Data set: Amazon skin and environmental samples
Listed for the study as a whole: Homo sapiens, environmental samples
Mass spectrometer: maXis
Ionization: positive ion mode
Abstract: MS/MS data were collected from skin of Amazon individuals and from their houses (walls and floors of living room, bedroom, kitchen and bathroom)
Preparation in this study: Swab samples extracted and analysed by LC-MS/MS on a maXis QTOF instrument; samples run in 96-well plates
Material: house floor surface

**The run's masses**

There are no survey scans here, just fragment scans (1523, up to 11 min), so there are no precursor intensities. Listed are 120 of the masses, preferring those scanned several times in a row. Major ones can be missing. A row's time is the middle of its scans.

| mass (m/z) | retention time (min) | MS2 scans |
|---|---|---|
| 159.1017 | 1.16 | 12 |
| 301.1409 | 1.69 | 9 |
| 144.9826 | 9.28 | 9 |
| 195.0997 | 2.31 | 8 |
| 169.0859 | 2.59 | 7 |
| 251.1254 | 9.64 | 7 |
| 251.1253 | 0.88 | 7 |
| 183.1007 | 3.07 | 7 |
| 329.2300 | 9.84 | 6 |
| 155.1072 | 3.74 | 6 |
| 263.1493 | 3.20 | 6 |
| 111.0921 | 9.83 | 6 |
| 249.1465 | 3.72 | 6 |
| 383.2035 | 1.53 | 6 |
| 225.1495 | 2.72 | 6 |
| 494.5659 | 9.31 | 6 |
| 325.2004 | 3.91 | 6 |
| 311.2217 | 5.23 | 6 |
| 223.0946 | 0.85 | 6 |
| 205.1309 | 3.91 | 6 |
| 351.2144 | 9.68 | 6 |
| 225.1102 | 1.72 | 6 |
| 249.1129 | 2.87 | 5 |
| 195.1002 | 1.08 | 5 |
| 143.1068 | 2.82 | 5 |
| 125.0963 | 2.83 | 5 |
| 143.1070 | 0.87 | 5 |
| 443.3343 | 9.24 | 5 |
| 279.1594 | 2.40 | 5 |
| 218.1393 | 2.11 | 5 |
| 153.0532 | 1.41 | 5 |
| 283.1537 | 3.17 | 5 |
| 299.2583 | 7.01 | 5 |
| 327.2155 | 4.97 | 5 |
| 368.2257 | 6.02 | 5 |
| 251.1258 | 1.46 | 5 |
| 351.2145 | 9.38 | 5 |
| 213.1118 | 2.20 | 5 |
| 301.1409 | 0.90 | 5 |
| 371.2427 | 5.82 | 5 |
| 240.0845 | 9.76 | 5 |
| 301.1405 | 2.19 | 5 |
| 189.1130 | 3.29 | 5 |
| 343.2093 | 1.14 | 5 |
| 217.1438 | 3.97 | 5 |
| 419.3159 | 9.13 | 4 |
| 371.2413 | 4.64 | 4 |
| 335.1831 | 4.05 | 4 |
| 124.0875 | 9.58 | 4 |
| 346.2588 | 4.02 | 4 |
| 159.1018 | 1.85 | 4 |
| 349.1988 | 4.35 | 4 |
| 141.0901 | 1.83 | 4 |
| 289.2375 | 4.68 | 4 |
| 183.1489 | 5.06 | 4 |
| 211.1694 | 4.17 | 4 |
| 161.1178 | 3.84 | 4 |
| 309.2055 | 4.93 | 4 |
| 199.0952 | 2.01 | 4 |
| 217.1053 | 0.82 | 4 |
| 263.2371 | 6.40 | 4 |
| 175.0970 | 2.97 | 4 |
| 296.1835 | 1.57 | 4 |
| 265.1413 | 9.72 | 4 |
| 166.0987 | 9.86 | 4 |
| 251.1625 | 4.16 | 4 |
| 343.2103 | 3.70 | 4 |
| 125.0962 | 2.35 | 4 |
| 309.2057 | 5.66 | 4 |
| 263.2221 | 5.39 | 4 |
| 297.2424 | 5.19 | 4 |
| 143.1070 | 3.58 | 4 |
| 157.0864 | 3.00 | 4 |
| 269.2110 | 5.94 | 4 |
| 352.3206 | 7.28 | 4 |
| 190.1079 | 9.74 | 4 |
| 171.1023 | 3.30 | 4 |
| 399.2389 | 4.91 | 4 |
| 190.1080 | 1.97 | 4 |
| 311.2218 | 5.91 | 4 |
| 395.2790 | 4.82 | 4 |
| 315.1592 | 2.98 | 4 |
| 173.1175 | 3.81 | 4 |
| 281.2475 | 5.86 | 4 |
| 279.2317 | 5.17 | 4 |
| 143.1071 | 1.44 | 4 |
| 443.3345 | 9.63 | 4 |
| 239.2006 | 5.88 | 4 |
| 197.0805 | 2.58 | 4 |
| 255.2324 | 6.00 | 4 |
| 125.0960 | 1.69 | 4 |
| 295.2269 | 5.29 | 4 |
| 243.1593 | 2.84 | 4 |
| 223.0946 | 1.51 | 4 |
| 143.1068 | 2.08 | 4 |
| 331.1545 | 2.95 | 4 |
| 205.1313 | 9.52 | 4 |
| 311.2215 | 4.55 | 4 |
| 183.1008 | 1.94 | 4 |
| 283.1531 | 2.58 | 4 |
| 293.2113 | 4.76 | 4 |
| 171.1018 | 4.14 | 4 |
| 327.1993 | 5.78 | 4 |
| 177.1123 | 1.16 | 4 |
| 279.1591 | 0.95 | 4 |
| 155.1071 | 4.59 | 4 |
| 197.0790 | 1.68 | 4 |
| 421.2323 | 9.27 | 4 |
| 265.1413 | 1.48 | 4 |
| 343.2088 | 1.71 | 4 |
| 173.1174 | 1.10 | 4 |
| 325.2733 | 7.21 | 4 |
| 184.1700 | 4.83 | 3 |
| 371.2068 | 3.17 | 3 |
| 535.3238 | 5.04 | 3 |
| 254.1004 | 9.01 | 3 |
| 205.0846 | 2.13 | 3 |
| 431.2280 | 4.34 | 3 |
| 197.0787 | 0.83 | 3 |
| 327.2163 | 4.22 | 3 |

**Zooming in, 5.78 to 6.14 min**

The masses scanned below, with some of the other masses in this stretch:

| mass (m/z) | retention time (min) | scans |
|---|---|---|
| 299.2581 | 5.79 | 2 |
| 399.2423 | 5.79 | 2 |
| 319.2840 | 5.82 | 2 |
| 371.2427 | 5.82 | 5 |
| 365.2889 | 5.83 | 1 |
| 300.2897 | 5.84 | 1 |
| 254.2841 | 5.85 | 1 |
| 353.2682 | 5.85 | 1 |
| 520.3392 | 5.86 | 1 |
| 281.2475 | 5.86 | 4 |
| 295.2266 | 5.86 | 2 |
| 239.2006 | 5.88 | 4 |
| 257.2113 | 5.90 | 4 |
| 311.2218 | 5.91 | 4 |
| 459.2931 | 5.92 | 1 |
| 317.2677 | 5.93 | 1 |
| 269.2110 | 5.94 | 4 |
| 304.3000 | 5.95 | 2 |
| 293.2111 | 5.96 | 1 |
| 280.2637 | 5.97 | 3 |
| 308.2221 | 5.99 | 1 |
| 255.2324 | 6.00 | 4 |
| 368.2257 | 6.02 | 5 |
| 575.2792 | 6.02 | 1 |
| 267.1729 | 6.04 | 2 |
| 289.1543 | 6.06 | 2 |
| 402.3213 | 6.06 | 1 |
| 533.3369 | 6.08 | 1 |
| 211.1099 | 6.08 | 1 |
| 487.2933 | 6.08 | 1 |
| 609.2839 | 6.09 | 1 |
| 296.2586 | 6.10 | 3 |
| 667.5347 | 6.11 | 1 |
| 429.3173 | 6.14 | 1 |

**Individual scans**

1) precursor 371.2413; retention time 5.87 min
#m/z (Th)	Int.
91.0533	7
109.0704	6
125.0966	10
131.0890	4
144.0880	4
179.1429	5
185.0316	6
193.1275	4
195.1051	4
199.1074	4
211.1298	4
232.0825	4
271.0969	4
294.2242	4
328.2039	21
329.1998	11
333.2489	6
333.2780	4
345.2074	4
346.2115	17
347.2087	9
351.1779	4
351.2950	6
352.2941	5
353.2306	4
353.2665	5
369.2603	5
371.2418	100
Neutral losses: H2O to 353.2306. Low-mass fragments fit 125.0966 C8H13O+.

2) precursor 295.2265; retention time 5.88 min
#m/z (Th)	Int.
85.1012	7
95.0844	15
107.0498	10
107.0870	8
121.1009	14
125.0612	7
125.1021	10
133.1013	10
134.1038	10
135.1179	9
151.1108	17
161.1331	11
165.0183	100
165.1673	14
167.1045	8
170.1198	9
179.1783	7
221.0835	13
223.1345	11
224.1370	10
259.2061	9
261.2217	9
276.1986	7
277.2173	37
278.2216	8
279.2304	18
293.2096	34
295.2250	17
The ion is C18H31O3+.

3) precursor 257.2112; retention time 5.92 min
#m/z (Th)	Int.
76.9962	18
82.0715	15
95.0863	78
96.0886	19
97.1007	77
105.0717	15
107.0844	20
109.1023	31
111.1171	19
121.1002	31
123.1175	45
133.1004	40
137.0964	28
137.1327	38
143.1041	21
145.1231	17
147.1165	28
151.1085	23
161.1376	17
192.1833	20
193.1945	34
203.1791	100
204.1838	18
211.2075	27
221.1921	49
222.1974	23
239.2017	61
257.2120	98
The ion is C15H29O3+. Confidence 0.98.
Peak assignments:
  95.0863: C7H11+
  97.1007: C7H13+
  111.1171: C8H15+
  121.1002: C9H13+
  123.1175: C9H15+
  133.1004: C10H13+
  137.0964: C9H13O+
  137.1327: C10H17+
  145.1231: C8H17O2+
  193.1945: C14H25+
  203.1791: C15H23+
  239.2017: C15H27O2+
  257.2120: C15H29O3+ precursor

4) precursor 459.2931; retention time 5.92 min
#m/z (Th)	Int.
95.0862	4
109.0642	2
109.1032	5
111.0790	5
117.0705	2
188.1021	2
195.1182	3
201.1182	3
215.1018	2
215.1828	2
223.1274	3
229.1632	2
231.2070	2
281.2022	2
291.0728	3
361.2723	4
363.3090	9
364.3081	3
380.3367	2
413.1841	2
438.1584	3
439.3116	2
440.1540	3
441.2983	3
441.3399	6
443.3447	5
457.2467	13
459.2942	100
Low-mass fragments fit 117.0705 C9H9+, 95.0862 C7H11+.

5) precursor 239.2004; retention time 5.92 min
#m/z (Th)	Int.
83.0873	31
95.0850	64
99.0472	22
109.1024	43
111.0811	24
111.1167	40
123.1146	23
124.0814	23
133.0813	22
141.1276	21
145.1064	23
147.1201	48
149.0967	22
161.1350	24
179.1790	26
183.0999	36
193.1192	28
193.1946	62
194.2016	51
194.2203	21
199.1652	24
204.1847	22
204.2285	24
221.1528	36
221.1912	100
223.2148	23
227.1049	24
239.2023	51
The ion is C15H27O2+. Much of the strong signal is not assigned to this ion.

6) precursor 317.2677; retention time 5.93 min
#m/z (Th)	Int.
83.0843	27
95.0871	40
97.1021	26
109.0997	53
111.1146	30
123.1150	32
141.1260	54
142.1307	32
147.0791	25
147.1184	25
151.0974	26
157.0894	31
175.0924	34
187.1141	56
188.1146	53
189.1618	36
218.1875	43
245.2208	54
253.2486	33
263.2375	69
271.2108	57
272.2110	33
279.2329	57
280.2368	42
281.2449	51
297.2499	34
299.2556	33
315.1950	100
Tentative composition C18H37O4+. This scan alone may not settle the call.

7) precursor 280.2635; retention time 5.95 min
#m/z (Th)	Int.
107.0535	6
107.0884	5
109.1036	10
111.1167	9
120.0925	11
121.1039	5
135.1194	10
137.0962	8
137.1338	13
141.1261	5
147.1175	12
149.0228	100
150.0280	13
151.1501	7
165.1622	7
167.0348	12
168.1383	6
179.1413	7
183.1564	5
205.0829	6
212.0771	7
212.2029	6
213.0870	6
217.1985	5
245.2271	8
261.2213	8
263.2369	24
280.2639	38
Tentative composition C18H34NO+. Much of the strong signal is not assigned to this ion.

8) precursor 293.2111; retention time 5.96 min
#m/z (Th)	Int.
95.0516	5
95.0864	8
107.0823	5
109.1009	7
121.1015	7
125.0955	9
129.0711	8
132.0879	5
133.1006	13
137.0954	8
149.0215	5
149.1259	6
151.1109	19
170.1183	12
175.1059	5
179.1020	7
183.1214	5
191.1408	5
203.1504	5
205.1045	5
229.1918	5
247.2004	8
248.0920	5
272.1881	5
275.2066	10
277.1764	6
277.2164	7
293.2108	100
The ion is C18H29O3+.

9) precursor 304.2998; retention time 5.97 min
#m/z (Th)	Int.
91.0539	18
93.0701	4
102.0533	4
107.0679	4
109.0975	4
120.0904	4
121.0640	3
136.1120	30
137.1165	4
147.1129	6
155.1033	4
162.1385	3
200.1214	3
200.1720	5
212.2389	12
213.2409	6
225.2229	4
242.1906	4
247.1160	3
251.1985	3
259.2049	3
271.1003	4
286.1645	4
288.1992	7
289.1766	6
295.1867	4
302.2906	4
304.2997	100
The ion is C21H38N+.

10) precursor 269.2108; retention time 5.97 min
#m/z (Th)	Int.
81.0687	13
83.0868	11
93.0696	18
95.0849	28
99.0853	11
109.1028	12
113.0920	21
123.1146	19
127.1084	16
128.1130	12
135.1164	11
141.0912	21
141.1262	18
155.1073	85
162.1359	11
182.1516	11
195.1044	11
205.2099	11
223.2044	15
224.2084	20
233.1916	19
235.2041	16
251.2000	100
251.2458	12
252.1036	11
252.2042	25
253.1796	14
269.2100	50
The ion is C16H29O3+.

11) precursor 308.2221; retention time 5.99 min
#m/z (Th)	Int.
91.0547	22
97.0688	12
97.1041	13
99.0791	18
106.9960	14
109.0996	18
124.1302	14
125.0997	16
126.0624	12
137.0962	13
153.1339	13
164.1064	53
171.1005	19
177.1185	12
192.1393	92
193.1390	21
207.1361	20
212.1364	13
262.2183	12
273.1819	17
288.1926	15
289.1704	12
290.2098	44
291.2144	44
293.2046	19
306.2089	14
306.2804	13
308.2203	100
Ion C18H30NO3+, likely [M+H]+ of C18H29NO3; structure open.

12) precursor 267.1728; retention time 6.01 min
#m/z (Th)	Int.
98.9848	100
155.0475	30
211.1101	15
Best structure, with high confidence: Tributyl phosphate, CCCCOP(=O)(OCCCC)OCCCC (C12H27O4P, [M+H]+). Confidence 0.92.
Peak assignments:
  98.9848: H4O4P+
  155.0475: C4H12O4P+
  211.1101: C8H20O4P+ from *OP(=O)(OCCCC)OCCCC
Chance of each structure for C12H27O4P [M+H]+:
  92% Tributyl phosphate, CCCCOP(=O)(OCCCC)OCCCC
  8% not listed

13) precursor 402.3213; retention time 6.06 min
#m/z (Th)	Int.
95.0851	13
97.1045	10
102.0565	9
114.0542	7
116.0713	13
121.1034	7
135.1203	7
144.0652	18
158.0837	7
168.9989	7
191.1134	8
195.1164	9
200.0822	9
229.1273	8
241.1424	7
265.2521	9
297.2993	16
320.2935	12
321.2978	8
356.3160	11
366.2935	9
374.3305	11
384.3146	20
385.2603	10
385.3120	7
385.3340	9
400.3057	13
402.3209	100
Tentative composition C22H44NO5+.

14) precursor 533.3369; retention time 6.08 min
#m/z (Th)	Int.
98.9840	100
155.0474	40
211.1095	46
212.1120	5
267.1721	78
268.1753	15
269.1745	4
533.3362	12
Elutes with scan 12, and the two masses fit one molecule, C12H27O4P, as [M+H]+ there and [2M+H]+ here. So this ion is probably C24H55O8P2+.
Peak assignments:
  98.9840: H4O4P+
  155.0474: C4H12O4P+
  211.1095: C8H20O4P+
  267.1721: C12H28O4P+
  533.3362: C24H55O8P2+ precursor

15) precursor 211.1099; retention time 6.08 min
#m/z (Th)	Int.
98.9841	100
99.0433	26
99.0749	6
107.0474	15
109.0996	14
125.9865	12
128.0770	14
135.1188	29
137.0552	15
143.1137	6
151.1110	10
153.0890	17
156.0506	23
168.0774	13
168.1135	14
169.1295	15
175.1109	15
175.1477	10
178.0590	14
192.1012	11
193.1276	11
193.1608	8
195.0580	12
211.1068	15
Tentative composition C8H20O4P+. May be an in-source fragment.

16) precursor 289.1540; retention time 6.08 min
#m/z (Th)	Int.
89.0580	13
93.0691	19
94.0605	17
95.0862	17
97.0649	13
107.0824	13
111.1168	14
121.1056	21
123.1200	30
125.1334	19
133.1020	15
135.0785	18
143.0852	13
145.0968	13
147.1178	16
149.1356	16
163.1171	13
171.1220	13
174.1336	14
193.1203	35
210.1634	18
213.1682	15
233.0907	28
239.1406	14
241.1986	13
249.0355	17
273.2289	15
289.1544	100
Elutes with scan 12, and together they fit one molecule, C12H27O4P, as [M+H]+ there and [M+Na]+ here. So this ion is probably C12H27NaO4P+.

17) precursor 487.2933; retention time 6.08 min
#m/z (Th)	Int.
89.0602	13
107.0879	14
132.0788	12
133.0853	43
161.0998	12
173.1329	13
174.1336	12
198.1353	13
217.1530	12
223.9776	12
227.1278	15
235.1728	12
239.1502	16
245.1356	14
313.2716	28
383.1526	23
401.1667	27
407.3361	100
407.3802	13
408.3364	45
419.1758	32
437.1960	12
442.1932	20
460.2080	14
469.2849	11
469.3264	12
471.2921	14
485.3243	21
The ion is C22H47O9S+. This scan alone may not settle the call.

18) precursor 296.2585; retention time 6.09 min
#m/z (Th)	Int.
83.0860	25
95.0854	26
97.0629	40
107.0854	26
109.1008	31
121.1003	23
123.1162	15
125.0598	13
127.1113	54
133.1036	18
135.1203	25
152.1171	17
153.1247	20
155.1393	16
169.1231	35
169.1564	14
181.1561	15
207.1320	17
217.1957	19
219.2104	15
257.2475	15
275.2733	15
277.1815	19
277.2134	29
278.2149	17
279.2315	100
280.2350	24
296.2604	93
The ion is C18H34NO2+. Confidence 0.96.
Peak assignments:
  83.0860: C6H11+
  95.0854: C7H11+
  107.0854: C8H11+
  109.1008: C8H13+
  121.1003: C9H13+
  123.1162: C9H15+
  125.0598: C7H9O2+
  127.1113: C8H15O+
  169.1231: C10H17O2+
  217.1957: C16H25+
  219.2104: C16H27+
  257.2475: C16H33O2+
  279.2315: C18H31O2+
  296.2604: C18H34NO2+ precursor
Chance of each structure for C18H33NO2 [M+H]+:
  9% 18-aminooctadeca-9,12-dienoic acid, NCCCCCC=CCC=CCCCCCCCC(=O)O
  91% not listed

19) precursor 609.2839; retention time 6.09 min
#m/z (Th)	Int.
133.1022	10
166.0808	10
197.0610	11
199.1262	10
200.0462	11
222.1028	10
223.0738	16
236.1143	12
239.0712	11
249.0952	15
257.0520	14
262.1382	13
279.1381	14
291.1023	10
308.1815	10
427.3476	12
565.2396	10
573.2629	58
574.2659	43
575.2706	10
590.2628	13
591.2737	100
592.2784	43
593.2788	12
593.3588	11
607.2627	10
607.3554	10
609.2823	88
Neutral losses: H2O to 591.2737, 2 H2O to 573.2629. Low-mass fragments fit 133.1022 C10H13+.

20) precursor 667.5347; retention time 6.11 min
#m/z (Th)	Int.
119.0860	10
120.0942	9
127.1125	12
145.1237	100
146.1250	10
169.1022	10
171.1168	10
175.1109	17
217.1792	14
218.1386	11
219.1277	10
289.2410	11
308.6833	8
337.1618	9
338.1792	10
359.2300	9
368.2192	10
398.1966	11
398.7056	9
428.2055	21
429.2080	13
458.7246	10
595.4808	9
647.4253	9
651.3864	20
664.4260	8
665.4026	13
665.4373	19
Low-mass fragments fit 171.1168 C13H15+, 169.1022 C13H13+, 127.1125 C8H15O+, 119.0860 C9H11+.

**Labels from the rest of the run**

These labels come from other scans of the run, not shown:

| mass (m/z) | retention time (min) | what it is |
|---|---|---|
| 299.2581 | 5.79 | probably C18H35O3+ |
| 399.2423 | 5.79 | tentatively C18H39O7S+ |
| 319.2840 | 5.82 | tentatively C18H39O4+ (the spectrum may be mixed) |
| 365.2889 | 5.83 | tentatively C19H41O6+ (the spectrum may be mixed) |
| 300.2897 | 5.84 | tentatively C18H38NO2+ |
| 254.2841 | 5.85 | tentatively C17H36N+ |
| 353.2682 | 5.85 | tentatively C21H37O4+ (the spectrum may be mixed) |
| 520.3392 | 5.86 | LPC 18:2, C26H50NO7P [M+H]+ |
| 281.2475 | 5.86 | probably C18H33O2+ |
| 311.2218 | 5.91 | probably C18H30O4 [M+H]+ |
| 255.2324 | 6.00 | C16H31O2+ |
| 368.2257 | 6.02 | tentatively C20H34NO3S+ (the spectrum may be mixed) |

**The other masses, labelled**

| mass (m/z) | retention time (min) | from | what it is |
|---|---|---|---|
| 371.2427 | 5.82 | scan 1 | unassigned |
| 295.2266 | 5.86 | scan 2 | probably C18H31O3+ |
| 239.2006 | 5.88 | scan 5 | probably C15H27O2+ (the spectrum may be mixed) |
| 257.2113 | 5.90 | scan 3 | C15H29O3+ |
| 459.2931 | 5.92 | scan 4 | unassigned |
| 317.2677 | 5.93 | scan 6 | tentatively C18H37O4+ |
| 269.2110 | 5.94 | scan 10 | probably C16H29O3+ |
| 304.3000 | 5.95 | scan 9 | probably C21H38N+ |
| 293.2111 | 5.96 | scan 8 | probably C18H29O3+ |
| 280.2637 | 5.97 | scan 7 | tentatively C18H34NO+ (the spectrum may be mixed) |
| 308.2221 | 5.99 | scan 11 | probably C18H29NO3 [M+H]+ |
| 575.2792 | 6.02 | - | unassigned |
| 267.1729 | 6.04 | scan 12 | Tributyl phosphate, C12H27O4P [M+H]+, usually a lab contaminant |
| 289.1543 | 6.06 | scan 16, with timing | probably [M+Na]+ of the molecule that gives 267.1729 (Tributyl phosphate), usually a lab contaminant |
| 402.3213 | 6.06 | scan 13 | tentatively C22H44NO5+ |
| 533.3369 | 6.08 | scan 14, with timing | probably [2M+H]+ of the molecule that gives 267.1729 (Tributyl phosphate), usually a lab contaminant |
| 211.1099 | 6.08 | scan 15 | tentatively C8H20O4P+ |
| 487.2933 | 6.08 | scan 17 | probably C22H47O9S+ |
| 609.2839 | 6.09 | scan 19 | unassigned |
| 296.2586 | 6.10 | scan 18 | C18H34NO2+ |
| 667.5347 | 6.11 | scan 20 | unassigned |
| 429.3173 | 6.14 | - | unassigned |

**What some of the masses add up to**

- At 6.04 min, 3 masses probably come from one molecule, Tributyl phosphate (C12H27O4P), usually a lab contaminant: 267.1729 [M+H]+, 289.1543 [M+Na]+ and 533.3369 [2M+H]+.